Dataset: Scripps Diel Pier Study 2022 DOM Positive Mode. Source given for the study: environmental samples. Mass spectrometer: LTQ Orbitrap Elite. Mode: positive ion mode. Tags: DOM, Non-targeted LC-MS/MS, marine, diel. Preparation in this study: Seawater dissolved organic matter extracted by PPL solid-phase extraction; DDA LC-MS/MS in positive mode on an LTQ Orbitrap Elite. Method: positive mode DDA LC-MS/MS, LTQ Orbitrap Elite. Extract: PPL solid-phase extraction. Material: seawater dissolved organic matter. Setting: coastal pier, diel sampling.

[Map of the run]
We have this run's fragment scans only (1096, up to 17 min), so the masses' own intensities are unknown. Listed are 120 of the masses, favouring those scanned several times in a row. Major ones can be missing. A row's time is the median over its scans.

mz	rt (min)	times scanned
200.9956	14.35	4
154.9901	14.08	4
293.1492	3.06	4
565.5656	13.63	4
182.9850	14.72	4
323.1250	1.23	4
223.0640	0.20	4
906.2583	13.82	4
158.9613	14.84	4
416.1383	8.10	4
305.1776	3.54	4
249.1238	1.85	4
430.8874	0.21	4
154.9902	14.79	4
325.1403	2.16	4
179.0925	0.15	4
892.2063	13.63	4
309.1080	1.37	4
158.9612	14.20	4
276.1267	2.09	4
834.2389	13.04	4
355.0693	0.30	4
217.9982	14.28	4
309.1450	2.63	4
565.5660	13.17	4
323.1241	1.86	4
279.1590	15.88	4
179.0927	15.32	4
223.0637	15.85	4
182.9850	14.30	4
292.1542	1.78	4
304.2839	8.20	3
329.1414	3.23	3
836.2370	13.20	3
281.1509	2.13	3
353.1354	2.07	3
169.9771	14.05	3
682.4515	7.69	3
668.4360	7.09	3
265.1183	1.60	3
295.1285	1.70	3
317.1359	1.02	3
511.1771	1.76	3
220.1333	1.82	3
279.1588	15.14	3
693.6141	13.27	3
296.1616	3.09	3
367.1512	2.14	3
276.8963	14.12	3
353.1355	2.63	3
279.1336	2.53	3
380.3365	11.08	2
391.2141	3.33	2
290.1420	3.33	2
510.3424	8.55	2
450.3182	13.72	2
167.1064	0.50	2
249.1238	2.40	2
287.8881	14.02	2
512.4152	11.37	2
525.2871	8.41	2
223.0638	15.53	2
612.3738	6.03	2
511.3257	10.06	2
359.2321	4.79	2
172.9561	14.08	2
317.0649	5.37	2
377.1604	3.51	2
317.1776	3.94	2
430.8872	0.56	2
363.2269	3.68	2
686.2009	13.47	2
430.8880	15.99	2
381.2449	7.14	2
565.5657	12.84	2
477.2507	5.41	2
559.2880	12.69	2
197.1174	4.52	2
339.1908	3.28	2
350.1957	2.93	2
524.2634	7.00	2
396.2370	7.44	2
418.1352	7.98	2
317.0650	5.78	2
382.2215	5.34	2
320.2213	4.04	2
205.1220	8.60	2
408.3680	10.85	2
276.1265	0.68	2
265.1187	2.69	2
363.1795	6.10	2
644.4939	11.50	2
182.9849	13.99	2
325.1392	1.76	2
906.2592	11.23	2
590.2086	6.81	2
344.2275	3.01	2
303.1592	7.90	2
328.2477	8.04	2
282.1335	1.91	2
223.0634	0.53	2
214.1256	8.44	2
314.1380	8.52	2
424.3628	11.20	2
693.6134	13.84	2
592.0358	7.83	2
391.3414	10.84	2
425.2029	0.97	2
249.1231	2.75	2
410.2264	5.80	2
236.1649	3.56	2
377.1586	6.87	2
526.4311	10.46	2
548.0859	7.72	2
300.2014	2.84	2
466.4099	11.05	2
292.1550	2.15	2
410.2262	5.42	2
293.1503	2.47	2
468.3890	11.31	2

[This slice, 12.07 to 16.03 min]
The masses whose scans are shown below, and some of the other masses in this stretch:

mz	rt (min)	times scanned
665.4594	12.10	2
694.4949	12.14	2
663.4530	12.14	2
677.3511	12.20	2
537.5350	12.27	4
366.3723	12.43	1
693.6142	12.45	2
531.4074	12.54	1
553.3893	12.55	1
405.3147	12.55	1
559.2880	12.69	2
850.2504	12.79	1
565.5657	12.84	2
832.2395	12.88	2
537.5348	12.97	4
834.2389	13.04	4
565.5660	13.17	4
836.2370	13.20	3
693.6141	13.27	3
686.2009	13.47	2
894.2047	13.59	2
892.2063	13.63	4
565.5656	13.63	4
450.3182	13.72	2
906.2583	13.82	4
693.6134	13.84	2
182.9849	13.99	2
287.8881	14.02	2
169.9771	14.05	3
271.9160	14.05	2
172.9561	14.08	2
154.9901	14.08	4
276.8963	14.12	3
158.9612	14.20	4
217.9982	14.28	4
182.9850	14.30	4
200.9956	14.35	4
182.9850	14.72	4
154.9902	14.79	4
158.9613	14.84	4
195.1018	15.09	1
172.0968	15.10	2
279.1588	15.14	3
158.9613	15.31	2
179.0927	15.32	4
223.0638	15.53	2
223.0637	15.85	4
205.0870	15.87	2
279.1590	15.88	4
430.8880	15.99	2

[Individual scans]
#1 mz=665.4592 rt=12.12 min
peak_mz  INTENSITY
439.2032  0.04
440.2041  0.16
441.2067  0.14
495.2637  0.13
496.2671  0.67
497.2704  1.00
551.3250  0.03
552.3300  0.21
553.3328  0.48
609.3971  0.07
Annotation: Ion formula probably C42H64O4P+. The selected precursor is its M+2 isotope peak.

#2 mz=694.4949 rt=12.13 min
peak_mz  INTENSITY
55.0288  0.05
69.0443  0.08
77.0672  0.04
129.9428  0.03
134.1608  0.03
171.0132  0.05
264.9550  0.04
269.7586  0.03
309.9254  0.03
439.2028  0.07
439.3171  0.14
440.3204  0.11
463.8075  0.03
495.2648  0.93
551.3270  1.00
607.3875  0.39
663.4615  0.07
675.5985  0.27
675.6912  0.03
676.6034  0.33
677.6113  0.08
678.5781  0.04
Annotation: Small ions: 69.0443 C3H5N2+, 55.0288 C2H3N2+. No confident formula. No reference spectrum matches.

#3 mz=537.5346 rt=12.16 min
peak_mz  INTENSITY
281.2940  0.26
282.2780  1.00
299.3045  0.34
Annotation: [M+H]+ of C34H68N2O2; probably N-[2-(hexadecanoylamino)ethyl]hexadecanamide, CCCCCCCCCCCCCCCC(=O)NCCNC(=O)CCCCCCCCCCCCCCC or a near isomer. Estimated probability 0.73. Class: Fatty Acyls.
Peak formulas, by exact mass:
  299.3045 C18H39N2O+
  282.2780 C18H36NO+
  281.2940 C18H37N2+

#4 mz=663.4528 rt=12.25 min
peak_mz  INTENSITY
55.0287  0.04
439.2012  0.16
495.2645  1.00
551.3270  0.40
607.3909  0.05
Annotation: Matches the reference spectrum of Tris(2,4-di-tert-butylphenyl)phosphate. Formula C42H63O4P, ion [M+H]+, structure CC(C)(C)c1ccc(OP(=O)(Oc2ccc(C(C)(C)C)cc2C(C)(C)C)Oc2ccc(C(C)(C)C)cc2C(C)(C)C)c(C(C)(C)C)c1.
Peak formulas, by exact mass:
  551.3270 C34H48O4P+ (loss of C8H16)
  495.2645 C30H40O4P+ (loss of C12H24)
  439.2012 C26H32O4P+

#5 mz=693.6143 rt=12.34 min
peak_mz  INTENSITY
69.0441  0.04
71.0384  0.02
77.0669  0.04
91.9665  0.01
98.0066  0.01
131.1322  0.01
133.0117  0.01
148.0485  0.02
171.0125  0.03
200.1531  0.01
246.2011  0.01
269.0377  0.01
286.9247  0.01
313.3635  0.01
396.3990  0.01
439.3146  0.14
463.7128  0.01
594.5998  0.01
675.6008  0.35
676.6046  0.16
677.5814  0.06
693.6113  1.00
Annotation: Losses from the precursor: H2O to 675.6008. Small ions: 69.0441 C3H5N2+. No confident formula. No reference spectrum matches.

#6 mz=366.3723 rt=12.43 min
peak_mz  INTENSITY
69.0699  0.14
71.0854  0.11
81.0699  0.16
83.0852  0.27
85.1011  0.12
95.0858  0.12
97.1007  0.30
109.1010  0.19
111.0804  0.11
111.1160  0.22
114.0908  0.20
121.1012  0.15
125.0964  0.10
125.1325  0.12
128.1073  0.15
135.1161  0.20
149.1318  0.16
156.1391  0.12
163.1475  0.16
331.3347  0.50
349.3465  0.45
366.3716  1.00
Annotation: Ion C24H48NO+, likely [M+H]+ of C24H47NO; structure open. Estimated probability 0.95.
Peak formulas, by exact mass:
  366.3716 precursor
  331.3347 C24H43+ (loss of H2O + NH3)
  163.1475 C12H19+
  149.1318 C11H17+
  135.1161 C10H15+
  128.1073 C7H14NO+
  125.1325 C9H17+
  125.0964 C8H13O+
  121.1012 C9H13+
  114.0908 C6H12NO+
  111.1160 C8H15+
  111.0804 C7H11O+
  109.1010 C8H13+
  97.1007 C7H13+
  95.0858 C7H11+
  85.1011 C6H13+
  83.0852 C6H11+
  81.0699 C6H9+
  71.0854 C5H11+
  69.0699 C5H9+

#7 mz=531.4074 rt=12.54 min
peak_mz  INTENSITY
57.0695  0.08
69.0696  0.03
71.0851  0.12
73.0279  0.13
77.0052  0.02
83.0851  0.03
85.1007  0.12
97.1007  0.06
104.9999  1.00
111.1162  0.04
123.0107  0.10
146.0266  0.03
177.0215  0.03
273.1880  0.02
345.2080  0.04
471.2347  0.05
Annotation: Level 3: C30H58O5S | [M+H]+ | C(C)CCCC(O)CCCCCCOC(=O)CCSCCC(=O)OCCCCCCCCCCCC or isomer The spectrum does not place double bonds or branches.
Peak formulas, by exact mass:
  345.2080 C18H33O4S+ (loss of C12H26O)
  273.1880 C15H29O2S+
  177.0215 C6H9O4S+
  123.0107 C3H7O3S+
  111.1162 C8H15+
  104.9999 C3H5O2S+
  97.1007 C7H13+
  85.1007 C6H13+
  83.0851 C6H11+
  77.0052 C2H5OS+
  73.0279 C3H5O2+
  71.0851 C5H11+

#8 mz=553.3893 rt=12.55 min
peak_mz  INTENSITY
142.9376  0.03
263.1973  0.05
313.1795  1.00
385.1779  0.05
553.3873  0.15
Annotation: Comes out with scan 7, and the two masses fit one molecule, C30H58O5S, as [M+H]+ there and [M+Na]+ here. [M+Na]+ of C30H58O5S; probably CCCCCCCCCCCCOC(=O)CCSCCC(=O)OCCCCCCC(O)CCCCC or a near isomer. Another ion of the same compound would help confirm this. Estimated probability 0.81.
Peak formulas, by exact mass:
  553.3873 precursor
  313.1795 C15H30NaO3S+
  263.1973 C15H28NaO2+

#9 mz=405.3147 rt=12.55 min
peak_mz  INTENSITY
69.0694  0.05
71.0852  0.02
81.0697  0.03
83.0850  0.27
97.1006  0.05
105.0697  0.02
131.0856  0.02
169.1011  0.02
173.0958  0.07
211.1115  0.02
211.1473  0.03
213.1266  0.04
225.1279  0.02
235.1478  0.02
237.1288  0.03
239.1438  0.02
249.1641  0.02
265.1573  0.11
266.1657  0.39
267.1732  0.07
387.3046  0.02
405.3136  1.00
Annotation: Ion formula probably C29H41O+. Estimated probability 0.77.
Peak formulas, by exact mass:
  405.3136 precursor
  267.1732 C19H23O+ (loss of C10H18)
  266.1657 C19H22O+•
  265.1573 C19H21O+ (loss of C10H20)
  235.1478 C18H19+ (loss of C11H22O)
  213.1266 C15H17O+ (loss of C14H24)
  211.1473 C16H19+ (loss of C13H22O)
  211.1115 C15H15O+ (loss of C14H26)
  173.0958 C12H13O+
  169.1011 C13H13+
  131.0856 C10H11+
  105.0697 C8H9+
  97.1006 C7H13+
  83.0850 C6H11+
  81.0697 C6H9+
  71.0852 C5H11+
  69.0694 C5H9+

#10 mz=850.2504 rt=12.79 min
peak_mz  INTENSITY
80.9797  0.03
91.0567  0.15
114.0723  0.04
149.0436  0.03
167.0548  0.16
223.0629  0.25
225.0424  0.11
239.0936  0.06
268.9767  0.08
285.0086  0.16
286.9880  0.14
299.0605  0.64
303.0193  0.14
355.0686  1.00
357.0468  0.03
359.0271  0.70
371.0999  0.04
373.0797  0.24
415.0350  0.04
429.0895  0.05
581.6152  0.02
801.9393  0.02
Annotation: Likely siloxane background ion. Estimated probability 0.95.

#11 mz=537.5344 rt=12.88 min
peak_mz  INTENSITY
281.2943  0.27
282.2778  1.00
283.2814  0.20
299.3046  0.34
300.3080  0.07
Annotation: Tentatively N-[2-(hexadecanoylamino)ethyl]hexadecanamide, CCCCCCCCCCCCCCCC(=O)NCCNC(=O)CCCCCCCCCCCCCCC or a related isomer (C34H68N2O2, [M+H]+). Estimated probability 0.68.
Peak formulas, by exact mass:
  299.3046 C18H39N2O+
  282.2778 C18H36NO+
  281.2943 C18H37N2+

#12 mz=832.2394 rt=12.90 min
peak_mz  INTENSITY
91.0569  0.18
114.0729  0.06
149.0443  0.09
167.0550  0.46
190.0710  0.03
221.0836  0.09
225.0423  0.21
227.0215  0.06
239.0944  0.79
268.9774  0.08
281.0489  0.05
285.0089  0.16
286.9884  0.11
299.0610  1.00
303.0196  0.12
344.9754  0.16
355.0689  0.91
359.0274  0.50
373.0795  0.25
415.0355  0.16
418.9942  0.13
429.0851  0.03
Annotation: Likely siloxane background ion. Estimated probability 0.95.

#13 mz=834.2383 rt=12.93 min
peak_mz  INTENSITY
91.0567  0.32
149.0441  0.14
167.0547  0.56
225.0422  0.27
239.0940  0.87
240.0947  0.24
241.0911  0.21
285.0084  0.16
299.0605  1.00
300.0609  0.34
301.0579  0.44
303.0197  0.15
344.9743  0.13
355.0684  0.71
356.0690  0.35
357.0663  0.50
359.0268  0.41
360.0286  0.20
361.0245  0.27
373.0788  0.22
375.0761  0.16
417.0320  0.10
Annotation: Small ions: 149.0441 C5H9O5+. No confident formula. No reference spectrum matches.

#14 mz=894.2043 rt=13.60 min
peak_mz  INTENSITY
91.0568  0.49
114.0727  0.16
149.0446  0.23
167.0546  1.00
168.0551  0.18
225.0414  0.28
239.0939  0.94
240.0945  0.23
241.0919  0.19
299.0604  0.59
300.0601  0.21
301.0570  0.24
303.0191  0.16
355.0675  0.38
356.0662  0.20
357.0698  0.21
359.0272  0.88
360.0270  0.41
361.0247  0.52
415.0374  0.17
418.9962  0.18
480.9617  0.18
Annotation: Likely siloxane background ion. Estimated probability 0.95.

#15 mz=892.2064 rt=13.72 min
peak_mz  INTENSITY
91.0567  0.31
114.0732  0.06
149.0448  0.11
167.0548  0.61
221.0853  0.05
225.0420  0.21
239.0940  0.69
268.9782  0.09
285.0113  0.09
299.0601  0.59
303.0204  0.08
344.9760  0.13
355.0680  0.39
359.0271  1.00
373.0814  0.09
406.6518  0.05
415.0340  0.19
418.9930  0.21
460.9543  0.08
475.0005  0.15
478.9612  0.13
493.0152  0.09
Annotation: Likely siloxane background ion. Estimated probability 0.95.

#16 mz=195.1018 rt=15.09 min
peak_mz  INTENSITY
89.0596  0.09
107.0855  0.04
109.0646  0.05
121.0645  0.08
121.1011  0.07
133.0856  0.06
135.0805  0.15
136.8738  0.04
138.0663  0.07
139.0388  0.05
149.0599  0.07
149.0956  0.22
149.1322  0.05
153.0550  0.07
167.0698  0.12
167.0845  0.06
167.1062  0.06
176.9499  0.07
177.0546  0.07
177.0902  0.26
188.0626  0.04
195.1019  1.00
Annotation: Ion C11H15O3+, likely [M+H]+ of C11H14O3; structure open. Estimated probability 0.94.
Peak formulas, by exact mass:
  195.1019 precursor
  177.0902 C11H13O2+ (loss of H2O)
  167.1062 C10H15O2+ (loss of CO)
  167.0698 C9H11O3+ (loss of C2H4)
  149.0956 C10H13O+ (loss of CH2O2)
  149.0599 C9H9O2+ (loss of C2H6O)
  139.0388 C7H7O3+ (loss of C4H8)
  138.0663 C8H10O2+•
  135.0805 C9H11O+ (loss of C2H4O2)
  121.1011 C9H13+ (loss of C2H2O3)
  121.0645 C8H9O+ (loss of C3H6O2)
  109.0646 C7H9O+ (loss of C4H6O2)
  107.0855 C8H11+ (loss of C3H4O3)

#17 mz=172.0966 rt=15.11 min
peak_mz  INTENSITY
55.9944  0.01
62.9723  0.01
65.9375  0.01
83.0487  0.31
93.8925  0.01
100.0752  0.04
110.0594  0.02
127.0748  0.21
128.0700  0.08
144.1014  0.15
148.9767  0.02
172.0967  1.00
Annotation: Ion formula probably C8H14NO3+. Estimated probability 0.85.
Peak formulas, by exact mass:
  172.0967 precursor
  144.1014 C7H14NO2+ (loss of CO)
  128.0700 C6H10NO2+ (loss of C2H4O)
  127.0748 C7H11O2+ (loss of CH3NO)
  110.0594 C6H8NO+ (loss of C2H6O2)
  100.0752 C5H10NO+ (loss of C3H4O2)
  83.0487 C5H7O+ (loss of C3H7NO2)

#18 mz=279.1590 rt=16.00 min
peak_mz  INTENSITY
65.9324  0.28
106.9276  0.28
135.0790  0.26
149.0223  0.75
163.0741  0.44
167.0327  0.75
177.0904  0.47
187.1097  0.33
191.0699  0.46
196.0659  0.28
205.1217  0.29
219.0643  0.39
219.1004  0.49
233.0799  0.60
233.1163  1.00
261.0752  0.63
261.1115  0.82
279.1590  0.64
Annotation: Composition C16H23O4+; not identified further. Estimated probability 0.95.
Peak formulas, by exact mass:
  279.1590 precursor
  233.1163 C14H17O3+ (loss of C2H6O)
  219.1004 C13H15O3+ (loss of C3H8O)
  205.1217 C13H17O2+ (loss of C3H6O2)
  191.0699 C11H11O3+ (loss of C5H12O)
  177.0904 C11H13O2+ (loss of C5H10O2)
  167.0327 C8H7O4+ (loss of C8H16)
  163.0741 C10H11O2+ (loss of C6H12O2)
  149.0223 C8H5O3+ (loss of C8H18O)
  135.0790 C9H11O+ (loss of C7H12O3)

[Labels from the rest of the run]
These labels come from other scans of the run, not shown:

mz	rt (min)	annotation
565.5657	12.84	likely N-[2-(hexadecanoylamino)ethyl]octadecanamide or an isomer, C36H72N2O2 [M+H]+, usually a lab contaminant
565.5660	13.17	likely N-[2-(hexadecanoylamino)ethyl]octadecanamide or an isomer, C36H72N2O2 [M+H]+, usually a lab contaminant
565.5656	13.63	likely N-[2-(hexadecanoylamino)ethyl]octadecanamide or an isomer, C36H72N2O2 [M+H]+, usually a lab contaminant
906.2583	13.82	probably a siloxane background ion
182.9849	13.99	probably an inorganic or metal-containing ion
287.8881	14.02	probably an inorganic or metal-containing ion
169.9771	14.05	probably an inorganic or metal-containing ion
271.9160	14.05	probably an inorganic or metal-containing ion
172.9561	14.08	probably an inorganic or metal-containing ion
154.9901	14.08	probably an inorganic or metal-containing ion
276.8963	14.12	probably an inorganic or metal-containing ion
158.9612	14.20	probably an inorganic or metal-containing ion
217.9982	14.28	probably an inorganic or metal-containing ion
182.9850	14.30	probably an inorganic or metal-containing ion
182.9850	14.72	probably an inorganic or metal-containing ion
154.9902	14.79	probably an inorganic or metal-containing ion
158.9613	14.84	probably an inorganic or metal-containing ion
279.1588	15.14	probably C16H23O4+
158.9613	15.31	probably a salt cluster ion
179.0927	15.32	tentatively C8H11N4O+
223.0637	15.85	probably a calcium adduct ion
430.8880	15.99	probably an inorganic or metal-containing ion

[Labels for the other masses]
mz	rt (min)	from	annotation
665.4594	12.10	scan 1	perhaps an isotope peak of C42H64O4P+
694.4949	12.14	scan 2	unlabelled
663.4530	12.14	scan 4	putatively Tris(2,4-di-tert-butylphenyl)phosphate, C42H63O4P [M+H]+, usually a lab contaminant
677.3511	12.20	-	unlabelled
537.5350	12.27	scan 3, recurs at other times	likely N-[2-(hexadecanoylamino)ethyl]hexadecanamide or an isomer, C34H68N2O2 [M+H]+, usually a lab contaminant (perhaps background, or a peak's tail)
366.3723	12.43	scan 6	probably C24H47NO [M+H]+
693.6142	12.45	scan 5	unlabelled
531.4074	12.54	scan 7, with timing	probably [M+H]+ of the molecule that gives 553.3893 (likely CCCCCCCCCCCCOC(=O)CCSCCC(=O)OCCCCCCC(O)CCCCC or an isomer), usually a lab contaminant
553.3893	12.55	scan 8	likely CCCCCCCCCCCCOC(=O)CCSCCC(=O)OCCCCCCC(O)CCCCC or an isomer, C30H58O5S [M+Na]+, usually a lab contaminant
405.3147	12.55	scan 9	tentatively C29H41O+
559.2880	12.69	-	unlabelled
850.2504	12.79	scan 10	probably a siloxane background ion
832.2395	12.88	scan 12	probably a siloxane background ion
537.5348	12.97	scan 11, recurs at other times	tentatively N-[2-(hexadecanoylamino)ethyl]hexadecanamide or an isomer, C34H68N2O2 [M+H]+, usually a lab contaminant (perhaps background, or a peak's tail)
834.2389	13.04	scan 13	unlabelled
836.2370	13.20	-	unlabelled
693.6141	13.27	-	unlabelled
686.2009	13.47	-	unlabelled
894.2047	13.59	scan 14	probably a siloxane background ion
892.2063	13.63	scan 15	probably a siloxane background ion
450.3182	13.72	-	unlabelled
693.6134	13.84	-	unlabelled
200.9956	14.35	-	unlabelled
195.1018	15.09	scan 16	probably C11H14O3 [M+H]+
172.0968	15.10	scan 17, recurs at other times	tentatively C8H14NO3+ (perhaps background, or a peak's tail)
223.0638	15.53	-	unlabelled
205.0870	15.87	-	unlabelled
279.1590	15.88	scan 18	C16H23O4+

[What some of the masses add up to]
- At 12.55 min, 2 masses probably come from one molecule, likely CCCCCCCCCCCCOC(=O)CCSCCC(=O)OCCCCCCC(O)CCCCC or an isomer (C30H58O5S), usually a lab contaminant: 553.3893 [M+Na]+ and 531.4074 [M+H]+.